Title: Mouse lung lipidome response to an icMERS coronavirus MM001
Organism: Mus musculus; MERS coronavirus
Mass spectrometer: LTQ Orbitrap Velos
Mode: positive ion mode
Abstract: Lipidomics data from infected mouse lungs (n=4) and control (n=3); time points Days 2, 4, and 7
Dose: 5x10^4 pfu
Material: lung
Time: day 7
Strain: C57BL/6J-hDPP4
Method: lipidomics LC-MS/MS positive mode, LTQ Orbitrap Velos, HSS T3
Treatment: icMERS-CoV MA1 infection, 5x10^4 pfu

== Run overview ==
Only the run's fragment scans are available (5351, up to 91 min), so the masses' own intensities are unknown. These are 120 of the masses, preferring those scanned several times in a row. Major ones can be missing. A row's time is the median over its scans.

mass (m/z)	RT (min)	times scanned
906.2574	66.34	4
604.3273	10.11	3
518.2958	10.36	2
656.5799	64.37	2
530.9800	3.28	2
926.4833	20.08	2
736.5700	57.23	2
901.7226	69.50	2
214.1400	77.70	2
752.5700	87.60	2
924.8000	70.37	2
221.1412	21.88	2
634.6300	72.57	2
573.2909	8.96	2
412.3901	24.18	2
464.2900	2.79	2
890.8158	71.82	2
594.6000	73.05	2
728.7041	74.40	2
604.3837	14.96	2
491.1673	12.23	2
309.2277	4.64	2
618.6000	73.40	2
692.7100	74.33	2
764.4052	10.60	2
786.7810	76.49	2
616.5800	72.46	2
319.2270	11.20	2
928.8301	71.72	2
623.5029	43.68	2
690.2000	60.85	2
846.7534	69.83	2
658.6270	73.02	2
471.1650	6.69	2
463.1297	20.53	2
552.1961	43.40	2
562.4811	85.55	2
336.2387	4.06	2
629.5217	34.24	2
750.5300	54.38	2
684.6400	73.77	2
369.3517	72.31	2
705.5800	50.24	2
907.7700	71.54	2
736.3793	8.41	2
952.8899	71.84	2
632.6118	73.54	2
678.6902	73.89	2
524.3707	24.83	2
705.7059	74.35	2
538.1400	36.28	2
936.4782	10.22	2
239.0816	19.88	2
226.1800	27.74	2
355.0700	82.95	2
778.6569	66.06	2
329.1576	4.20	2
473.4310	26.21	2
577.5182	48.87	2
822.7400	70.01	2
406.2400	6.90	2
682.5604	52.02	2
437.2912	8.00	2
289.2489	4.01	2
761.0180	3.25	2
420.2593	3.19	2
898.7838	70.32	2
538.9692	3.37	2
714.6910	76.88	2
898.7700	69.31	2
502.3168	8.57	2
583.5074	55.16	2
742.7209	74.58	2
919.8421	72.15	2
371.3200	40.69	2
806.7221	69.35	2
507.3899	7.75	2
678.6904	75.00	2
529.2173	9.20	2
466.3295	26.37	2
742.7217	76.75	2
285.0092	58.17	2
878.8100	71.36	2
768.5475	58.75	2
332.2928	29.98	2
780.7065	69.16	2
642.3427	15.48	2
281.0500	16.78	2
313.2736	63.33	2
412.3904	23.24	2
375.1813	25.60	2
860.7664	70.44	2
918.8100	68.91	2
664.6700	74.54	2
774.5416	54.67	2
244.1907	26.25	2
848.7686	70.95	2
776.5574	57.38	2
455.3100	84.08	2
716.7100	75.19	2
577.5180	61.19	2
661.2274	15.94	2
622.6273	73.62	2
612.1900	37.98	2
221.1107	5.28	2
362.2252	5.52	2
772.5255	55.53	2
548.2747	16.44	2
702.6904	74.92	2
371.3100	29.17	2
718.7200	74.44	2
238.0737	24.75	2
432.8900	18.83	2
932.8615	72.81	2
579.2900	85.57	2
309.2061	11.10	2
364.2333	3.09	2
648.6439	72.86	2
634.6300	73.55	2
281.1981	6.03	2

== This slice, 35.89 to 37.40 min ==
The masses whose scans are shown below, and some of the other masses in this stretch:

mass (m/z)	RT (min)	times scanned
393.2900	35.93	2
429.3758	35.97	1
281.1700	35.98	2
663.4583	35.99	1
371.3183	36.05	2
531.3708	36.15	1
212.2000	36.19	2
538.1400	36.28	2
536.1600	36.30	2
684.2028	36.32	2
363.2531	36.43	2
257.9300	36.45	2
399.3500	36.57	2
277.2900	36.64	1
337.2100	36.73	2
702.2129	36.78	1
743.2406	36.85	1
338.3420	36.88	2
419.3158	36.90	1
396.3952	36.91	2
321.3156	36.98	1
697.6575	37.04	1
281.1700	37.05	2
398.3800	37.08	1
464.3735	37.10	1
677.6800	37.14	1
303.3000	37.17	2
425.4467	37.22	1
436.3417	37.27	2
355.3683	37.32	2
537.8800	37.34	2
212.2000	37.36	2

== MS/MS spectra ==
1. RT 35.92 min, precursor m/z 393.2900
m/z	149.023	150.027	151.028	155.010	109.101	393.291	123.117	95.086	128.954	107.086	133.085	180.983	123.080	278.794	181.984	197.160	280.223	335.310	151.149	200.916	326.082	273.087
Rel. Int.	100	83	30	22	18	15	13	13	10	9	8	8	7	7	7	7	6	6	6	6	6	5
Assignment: Low-mass fragments fit 151.149 C11H19+, 123.117 C9H15+, 109.101 C8H13+, 107.086 C8H11+, 95.086 C7H11+.

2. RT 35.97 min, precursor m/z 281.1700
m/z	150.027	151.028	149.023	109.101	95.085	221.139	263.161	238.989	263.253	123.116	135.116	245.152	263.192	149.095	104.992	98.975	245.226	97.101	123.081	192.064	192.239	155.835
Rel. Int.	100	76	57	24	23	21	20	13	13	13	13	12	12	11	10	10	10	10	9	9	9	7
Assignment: Precursor loses H2O to 263.161. Low-mass fragments fit 123.116 C9H15+, 123.081 C8H11O+, 109.101 C8H13+, 95.085 C7H11+.

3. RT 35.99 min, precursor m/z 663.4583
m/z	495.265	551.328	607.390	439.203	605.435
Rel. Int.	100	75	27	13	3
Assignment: Likely Tris(2,4-di-tert-butylphenyl)phosphate, CC(C)(C)c1ccc(OP(=O)(Oc2ccc(C(C)(C)C)cc2C(C)(C)C)Oc2ccc(C(C)(C)C)cc2C(C)(C)C)c(C(C)(C)C)c1 (C42H63O4P, [M+H]+). Estimated probability 0.80. Likely class: Organic phosphoric acids and derivatives.
Structure candidates for C42H63O4P [M+H]+, most likely first:
- Tris(2,4-di-tert-butylphenyl)phosphate, CC(C)(C)c1ccc(OP(=O)(Oc2ccc(C(C)(C)C)cc2C(C)(C)C)Oc2ccc(C(C)(C)C)cc2C(C)(C)C)c(C(C)(C)C)c1 80%
- tris(3,5-ditert-butylphenyl) phosphate, CC(C)(C)c1cc(OP(=O)(Oc2cc(C(C)(C)C)cc(C(C)(C)C)c2)Oc2cc(C(C)(C)C)cc(C(C)(C)C)c2)cc(C(C)(C)C)c1 4%
- none of these 16%
Peak assignments:
- 439.203 C26H32O4P+
- 495.265 C30H40O4P+
- 551.328 C34H48O4P+
- 607.390 C38H56O4P+

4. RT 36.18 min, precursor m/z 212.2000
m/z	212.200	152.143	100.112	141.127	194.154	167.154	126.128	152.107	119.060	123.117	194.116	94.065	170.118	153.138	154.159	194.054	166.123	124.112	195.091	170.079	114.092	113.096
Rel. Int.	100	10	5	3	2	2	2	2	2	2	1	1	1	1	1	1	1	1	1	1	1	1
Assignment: Best ion formula, uncertain: C13H26NO+. Estimated probability 0.88.
Peak assignments:
- 94.065 C6H8N+
- 100.112 C6H14N+
- 113.096 C7H13O+
- 114.092 C6H12NO+
- 123.117 C9H15+
- 124.112 C8H14N+
- 126.128 C8H16N+
- 141.127 C9H17O+
- 152.143 C10H18N+
- 154.159 C10H20N+
- 212.200 C13H26NO+ precursor

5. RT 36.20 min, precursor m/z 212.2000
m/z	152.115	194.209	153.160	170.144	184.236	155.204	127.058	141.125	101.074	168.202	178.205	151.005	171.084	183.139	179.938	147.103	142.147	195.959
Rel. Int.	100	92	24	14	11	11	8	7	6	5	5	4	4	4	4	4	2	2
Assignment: Best ion formula, uncertain: C13H26NO+. This scan alone may not settle the call. Much of the strong signal is not assigned to this ion.

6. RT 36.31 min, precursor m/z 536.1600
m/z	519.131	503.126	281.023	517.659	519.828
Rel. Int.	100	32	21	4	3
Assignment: Reads as siloxane background ion. This scan alone may not settle the call. Estimated probability 0.93.

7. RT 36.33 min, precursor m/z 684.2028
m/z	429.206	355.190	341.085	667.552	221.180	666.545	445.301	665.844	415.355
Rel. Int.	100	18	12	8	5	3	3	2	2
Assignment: Reads as siloxane background ion. This scan alone may not settle the call. Estimated probability 0.93.

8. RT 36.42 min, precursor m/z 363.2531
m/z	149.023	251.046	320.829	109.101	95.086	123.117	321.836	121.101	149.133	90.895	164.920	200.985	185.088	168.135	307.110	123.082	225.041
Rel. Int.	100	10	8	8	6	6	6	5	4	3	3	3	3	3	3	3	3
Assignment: Likely formula C22H34O4 ([M+H]+, ion C22H35O4+). Estimated probability 0.96. Likely class: Benzene and substituted derivatives.
Structure candidates for C22H34O4 [M+H]+, most likely first:
- Diheptyl phthalate, CCCCCCCOC(=O)c1ccccc1C(=O)OCCCCCCC 9%
- 2-tetradecoxycarbonylbenzoic acid, CCCCCCCCCCCCCCOC(=O)c1ccccc1C(=O)O 5%
- Diisoheptyl phthalate, CC(C)CCCCOC(=O)c1ccccc1C(=O)OCCCCC(C)C 4%
- none of these 82%
Peak assignments:
- 95.086 C7H11+
- 109.101 C8H13+
- 121.101 C9H13+
- 123.117 C9H15+
- 149.023 C8H5O3+

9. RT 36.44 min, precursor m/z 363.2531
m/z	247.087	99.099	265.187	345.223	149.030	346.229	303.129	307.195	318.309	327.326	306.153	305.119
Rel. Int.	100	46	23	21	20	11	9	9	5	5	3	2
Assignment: Ion formula C22H35O4+; adduct and structure open. This scan alone may not settle the call. Much of the strong signal is not assigned to this ion.

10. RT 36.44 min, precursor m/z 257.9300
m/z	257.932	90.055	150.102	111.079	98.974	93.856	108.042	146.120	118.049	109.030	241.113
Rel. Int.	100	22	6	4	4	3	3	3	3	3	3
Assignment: Unassigned.

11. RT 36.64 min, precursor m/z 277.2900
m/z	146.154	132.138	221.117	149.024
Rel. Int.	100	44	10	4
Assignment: No annotation.

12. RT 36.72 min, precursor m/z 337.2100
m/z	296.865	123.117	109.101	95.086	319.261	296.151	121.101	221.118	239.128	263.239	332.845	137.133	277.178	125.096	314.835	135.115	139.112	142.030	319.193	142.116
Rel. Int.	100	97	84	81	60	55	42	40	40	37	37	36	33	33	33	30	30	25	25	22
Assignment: Low-mass fragments fit 137.133 C10H17+, 123.117 C9H15+, 121.101 C9H13+, 109.101 C8H13+, 95.086 C7H11+.

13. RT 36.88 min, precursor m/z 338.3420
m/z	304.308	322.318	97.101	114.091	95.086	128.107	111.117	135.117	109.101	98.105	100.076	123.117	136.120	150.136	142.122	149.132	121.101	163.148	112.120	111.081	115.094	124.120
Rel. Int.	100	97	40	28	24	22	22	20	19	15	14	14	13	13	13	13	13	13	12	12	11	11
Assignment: Ion formula C22H44NO+; adduct and structure open. Estimated probability 0.92.
Peak assignments:
- 95.086 C7H11+
- 97.101 C7H13+
- 100.076 C5H10NO+
- 109.101 C8H13+
- 111.081 C7H11O+
- 111.117 C8H15+
- 114.091 C6H12NO+
- 121.101 C9H13+
- 123.117 C9H15+
- 128.107 C7H14NO+
- 135.117 C10H15+
- 142.122 C8H16NO+
- 149.132 C11H17+
- 163.148 C12H19+

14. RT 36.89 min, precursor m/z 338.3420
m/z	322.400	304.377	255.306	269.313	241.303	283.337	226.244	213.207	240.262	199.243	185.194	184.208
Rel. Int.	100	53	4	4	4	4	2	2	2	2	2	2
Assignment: Best ion formula, uncertain: C22H44NO+. This scan alone may not settle the call. Much of the strong signal is not assigned to this ion.

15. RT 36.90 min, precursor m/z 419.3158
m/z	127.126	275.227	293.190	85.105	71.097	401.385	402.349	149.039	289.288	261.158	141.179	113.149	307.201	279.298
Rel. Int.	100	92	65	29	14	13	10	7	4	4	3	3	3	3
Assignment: Best ion formula, uncertain: C26H43O4+. This scan alone may not settle the call. Much of the strong signal is not assigned to this ion.

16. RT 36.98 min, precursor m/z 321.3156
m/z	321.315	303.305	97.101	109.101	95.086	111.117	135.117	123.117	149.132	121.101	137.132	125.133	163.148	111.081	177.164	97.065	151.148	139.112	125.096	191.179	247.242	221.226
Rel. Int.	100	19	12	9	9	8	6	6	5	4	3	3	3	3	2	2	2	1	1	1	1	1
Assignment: Level 3: related to the [M+H-H2O]+ ion of Lactobacillic acid, CCCCCCC1CC1CCCCCCCCCC(=O)O, with +C3H6 (+42.0470 Da). 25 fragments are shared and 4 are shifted. That gives C22H41O+.
Peak assignments:
- 95.086 C7H11+
- 97.065 C6H9O+
- 97.101 C7H13+
- 109.101 C8H13+
- 111.081 C7H11O+
- 111.117 C8H15+
- 121.101 C9H13+
- 123.117 C9H15+
- 125.096 C8H13O+
- 125.133 C9H17+
- 135.117 C10H15+
- 137.132 C10H17+
- 139.112 C9H15O+
- 149.132 C11H17+
- 151.148 C11H19+
- 163.148 C12H19+
- 177.164 C13H21+
- 191.179 C14H23+
- 221.226 C16H29+
- 247.242 C18H31+
- 303.305 C22H39+
- 321.315 C22H41O+ precursor

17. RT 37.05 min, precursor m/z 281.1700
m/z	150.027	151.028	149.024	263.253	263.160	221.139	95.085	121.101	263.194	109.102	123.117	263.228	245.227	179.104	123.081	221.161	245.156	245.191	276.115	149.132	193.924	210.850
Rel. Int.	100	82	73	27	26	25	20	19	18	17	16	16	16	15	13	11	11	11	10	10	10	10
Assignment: Precursor loses H2O to 263.160. Low-mass fragments fit 123.117 C9H15+, 123.081 C8H11O+, 121.101 C9H13+, 109.102 C8H13+.

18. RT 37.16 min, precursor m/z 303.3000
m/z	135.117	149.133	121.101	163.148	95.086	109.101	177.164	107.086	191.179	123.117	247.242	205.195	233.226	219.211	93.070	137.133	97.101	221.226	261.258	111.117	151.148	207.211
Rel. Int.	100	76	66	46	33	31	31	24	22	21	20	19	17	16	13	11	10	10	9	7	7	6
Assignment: Tentative formulas, best first: C17H39N2O2+, score 0.12. Low-mass fragments fit 97.101 C7H13+, 95.086 C7H11+, 93.070 C7H9+.

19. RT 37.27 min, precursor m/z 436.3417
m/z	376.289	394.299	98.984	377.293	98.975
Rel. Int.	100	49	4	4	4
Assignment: Best ion formula, uncertain: C26H46NO4+. This scan alone may not settle the call.

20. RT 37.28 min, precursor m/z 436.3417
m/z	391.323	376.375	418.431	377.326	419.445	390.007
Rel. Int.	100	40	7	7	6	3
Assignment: Best ion formula, uncertain: C26H46NO4+. Estimated probability 0.76.
Peak assignments:
- 391.323 C25H43O3+

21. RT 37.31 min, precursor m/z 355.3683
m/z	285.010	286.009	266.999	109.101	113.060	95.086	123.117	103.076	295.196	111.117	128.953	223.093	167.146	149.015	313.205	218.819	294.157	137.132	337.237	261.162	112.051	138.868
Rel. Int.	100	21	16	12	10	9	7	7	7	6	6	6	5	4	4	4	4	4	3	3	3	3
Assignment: Reads as siloxane background ion. Estimated probability 0.95.

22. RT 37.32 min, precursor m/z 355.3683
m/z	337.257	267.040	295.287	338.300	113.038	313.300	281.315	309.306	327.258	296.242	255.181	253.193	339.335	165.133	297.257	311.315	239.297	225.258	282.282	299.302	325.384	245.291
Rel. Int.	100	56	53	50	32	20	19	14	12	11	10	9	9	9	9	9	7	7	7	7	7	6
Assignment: Reads as siloxane background ion. This scan alone may not settle the call. Estimated probability 0.93.

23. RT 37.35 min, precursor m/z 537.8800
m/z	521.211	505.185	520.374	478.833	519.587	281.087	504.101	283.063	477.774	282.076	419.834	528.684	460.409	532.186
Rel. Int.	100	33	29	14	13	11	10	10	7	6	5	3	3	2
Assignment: Reads as inorganic or metal-containing ion. This scan alone may not settle the call. Estimated probability 0.78.

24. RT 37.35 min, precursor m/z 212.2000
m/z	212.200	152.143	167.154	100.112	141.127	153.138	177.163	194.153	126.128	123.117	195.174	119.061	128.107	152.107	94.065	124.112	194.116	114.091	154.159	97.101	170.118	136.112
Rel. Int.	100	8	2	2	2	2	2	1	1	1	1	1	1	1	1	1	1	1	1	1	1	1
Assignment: Best ion formula, uncertain: C13H26NO+. Estimated probability 0.89.
Peak assignments:
- 94.065 C6H8N+
- 97.101 C7H13+
- 100.112 C6H14N+
- 114.091 C6H12NO+
- 123.117 C9H15+
- 124.112 C8H14N+
- 126.128 C8H16N+
- 128.107 C7H14NO+
- 141.127 C9H17O+
- 152.143 C10H18N+
- 154.159 C10H20N+
- 177.163 C13H21+
- 195.174 C13H23O+
- 212.200 C13H26NO+ precursor

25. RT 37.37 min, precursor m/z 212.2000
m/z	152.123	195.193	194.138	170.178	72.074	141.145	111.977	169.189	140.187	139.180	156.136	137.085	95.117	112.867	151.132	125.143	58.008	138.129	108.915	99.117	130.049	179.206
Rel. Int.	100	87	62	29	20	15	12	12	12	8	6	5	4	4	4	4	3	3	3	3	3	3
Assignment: Best ion formula, uncertain: C13H26NO+. This scan alone may not settle the call. Much of the strong signal is not assigned to this ion.

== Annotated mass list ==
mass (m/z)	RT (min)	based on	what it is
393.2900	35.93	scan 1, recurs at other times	unknown (perhaps background, or a peak's tail)
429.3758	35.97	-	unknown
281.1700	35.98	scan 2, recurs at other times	unknown (perhaps background, or a peak's tail)
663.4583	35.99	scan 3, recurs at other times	likely Tris(2,4-di-tert-butylphenyl)phosphate, C42H63O4P [M+H]+, usually a lab contaminant (perhaps background, or a peak's tail)
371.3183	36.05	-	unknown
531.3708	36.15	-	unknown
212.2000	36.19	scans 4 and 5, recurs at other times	tentatively C13H26NO+ (perhaps background, or a peak's tail)
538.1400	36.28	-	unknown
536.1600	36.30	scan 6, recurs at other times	probably a siloxane background ion (perhaps background, or a peak's tail)
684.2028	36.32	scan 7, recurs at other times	probably a siloxane background ion (perhaps background, or a peak's tail)
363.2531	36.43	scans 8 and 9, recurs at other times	probably C22H34O4 [M+H]+ (perhaps background, or a peak's tail)
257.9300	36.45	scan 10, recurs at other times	unknown (perhaps background, or a peak's tail)
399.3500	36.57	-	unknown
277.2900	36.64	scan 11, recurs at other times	unknown (perhaps background, or a peak's tail)
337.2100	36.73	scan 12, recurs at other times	unknown (perhaps background, or a peak's tail)
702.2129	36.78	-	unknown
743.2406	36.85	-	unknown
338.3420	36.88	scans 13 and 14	C22H44NO+
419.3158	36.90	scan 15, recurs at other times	tentatively C26H43O4+ (the spectrum may be mixed) (perhaps background, or a peak's tail)
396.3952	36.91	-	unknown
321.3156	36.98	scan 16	C22H41O+
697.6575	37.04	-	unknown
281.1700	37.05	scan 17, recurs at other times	unknown (perhaps background, or a peak's tail)
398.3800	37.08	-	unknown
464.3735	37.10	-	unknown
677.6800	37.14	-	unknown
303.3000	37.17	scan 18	unknown
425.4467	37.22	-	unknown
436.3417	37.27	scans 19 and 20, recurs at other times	tentatively C26H46NO4+ (perhaps background, or a peak's tail)
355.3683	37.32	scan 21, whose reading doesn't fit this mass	unknown
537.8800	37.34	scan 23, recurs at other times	probably an inorganic or metal-containing ion (perhaps background, or a peak's tail)
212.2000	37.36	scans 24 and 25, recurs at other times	tentatively C13H26NO+ (perhaps background, or a peak's tail)